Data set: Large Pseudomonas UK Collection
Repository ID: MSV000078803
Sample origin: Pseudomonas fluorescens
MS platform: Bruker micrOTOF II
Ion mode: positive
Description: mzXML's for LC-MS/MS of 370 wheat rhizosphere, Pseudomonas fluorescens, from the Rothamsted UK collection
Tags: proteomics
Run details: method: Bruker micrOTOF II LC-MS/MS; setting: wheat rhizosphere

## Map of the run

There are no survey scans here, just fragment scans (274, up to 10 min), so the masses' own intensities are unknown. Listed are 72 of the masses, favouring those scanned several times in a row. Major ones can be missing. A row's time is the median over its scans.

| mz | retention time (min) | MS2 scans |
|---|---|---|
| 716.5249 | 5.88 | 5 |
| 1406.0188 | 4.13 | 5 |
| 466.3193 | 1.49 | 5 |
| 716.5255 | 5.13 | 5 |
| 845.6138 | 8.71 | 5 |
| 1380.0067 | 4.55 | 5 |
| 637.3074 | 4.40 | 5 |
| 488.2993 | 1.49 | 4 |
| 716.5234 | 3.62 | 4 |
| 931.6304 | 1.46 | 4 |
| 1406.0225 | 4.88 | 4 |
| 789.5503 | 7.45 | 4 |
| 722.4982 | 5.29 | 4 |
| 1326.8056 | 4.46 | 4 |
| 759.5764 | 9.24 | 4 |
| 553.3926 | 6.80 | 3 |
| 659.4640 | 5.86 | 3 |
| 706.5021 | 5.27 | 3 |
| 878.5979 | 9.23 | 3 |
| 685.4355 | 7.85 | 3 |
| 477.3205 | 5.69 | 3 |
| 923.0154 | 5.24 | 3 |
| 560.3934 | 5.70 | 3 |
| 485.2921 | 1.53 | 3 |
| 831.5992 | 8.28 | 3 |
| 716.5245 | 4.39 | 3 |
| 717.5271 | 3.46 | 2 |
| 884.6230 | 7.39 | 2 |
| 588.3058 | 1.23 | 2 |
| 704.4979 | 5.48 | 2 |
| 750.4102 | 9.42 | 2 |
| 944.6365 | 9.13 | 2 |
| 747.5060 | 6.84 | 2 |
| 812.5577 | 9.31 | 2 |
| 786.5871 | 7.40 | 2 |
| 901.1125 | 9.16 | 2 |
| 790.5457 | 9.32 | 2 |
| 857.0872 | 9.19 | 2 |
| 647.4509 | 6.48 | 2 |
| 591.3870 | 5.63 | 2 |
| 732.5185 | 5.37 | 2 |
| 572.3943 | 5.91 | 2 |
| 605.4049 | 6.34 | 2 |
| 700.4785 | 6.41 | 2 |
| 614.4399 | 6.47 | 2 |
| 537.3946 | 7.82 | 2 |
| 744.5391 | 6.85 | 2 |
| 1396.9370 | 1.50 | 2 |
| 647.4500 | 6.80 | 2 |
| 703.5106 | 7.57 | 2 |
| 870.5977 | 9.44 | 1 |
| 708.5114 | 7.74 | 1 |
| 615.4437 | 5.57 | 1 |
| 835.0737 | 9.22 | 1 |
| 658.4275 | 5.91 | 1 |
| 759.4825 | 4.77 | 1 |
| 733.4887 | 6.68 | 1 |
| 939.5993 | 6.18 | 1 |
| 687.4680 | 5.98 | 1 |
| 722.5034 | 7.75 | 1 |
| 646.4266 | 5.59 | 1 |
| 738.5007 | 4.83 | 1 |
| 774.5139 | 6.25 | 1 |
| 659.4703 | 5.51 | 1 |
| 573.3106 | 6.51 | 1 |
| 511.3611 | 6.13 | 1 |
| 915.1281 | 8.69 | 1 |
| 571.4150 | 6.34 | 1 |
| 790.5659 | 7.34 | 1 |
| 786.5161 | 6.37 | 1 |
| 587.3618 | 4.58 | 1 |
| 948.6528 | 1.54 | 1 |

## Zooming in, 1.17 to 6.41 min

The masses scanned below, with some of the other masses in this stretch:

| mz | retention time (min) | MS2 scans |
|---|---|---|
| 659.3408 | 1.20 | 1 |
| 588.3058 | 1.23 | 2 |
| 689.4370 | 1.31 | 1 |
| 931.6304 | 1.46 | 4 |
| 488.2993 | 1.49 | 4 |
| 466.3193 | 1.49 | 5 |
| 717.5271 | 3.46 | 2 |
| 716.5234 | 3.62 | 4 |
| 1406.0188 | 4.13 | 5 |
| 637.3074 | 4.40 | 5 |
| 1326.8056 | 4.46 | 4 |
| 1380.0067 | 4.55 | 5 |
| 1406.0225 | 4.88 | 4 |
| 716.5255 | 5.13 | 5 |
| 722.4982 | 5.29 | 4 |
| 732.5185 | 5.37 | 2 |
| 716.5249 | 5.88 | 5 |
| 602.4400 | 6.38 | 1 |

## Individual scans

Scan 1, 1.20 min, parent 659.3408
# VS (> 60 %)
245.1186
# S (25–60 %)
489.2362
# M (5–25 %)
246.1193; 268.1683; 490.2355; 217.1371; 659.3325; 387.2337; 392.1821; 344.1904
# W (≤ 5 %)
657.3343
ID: Composition C32H47N6O9+; not identified further.

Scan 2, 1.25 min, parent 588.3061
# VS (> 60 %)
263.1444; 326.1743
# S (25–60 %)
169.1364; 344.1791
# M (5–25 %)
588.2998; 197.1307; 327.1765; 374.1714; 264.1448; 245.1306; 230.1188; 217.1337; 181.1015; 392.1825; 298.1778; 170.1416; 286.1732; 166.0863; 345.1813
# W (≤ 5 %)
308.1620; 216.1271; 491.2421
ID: Composition C29H42N5O8+; not identified further.

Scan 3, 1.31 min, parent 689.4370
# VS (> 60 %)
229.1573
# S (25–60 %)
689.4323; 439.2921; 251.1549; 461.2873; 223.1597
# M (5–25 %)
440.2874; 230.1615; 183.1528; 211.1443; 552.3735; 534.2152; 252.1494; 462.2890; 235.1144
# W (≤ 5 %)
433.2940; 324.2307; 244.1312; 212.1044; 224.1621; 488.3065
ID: Ion C34H57N8O7+, likely [M+H]+ of C34H56N8O7; structure open.
Assigned peaks: 689.4323 C34H57N8O7+ precursor; 461.2873 C23H37N6O4+; 440.2874 C21H38N5O5+; 252.1494 C16H18N3+; 251.1549 C17H19N2+; 244.1312 C11H14N7+; 235.1144 C6H15N6O4+; 229.1573 C14H19N3+•; 211.1443 C11H19N2O2+
Candidates for C34H56N8O7 [M+H]+, with the chance of each: CC(C)CC(NC(=O)C1CCCN1C(=O)C(CC(C)C)NC(=O)C1CCCN1C(=O)C(CC(C)C)NC(=O)C(N)Cc1cnc[nH]1)C(=O)O (0.28); not listed (0.72)

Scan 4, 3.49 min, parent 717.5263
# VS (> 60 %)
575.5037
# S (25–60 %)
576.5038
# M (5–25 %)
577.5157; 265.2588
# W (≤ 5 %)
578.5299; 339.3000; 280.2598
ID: Tentative composition C39H75NO8P+. Class: Glycerophospholipids. The selected precursor is its M+1 isotope peak.

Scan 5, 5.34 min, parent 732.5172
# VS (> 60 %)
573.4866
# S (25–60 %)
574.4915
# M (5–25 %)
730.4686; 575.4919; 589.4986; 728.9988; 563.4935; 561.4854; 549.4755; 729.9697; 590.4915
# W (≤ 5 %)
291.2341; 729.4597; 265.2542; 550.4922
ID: Tentative composition C39H75NO9P+. A better scan would help confirm this.
Assigned peaks: 590.4915 C33H69NO5P+; 573.4866 C37H65O4+; 561.4854 C36H65O4+

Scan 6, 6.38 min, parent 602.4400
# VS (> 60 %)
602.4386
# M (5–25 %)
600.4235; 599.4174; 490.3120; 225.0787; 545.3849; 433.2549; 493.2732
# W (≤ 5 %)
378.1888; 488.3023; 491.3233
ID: Tentative composition C34H61NNaO6+.

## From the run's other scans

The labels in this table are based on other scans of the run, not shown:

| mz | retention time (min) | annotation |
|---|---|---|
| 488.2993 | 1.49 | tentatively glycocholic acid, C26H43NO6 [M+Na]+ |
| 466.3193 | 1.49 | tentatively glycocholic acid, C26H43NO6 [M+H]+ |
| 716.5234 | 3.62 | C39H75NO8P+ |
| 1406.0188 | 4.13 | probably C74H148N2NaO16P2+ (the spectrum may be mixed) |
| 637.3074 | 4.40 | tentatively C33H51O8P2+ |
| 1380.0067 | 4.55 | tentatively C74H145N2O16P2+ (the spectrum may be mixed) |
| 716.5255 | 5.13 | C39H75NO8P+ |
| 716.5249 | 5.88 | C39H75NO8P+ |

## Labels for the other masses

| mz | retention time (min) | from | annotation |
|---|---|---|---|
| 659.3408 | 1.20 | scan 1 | probably C32H47N6O9+ |
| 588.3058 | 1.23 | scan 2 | probably C29H42N5O8+ |
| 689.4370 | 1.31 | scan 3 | probably C34H56N8O7 [M+H]+ |
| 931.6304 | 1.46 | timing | probably [2M+H]+ of the molecule that gives 466.3193 (tentatively glycocholic acid) |
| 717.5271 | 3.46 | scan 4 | perhaps an isotope peak of C39H75NO8P+ |
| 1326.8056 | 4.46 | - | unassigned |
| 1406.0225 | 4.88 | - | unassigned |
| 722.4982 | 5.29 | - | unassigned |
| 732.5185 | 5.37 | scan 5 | tentatively C39H75NO9P+ |
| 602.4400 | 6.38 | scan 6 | tentatively C34H61NNaO6+ |

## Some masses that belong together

- At 1.49 min, 2 masses probably come from one molecule, tentatively glycocholic acid (C26H43NO6): 466.3193 [M+H]+ and 931.6304 [2M+H]+.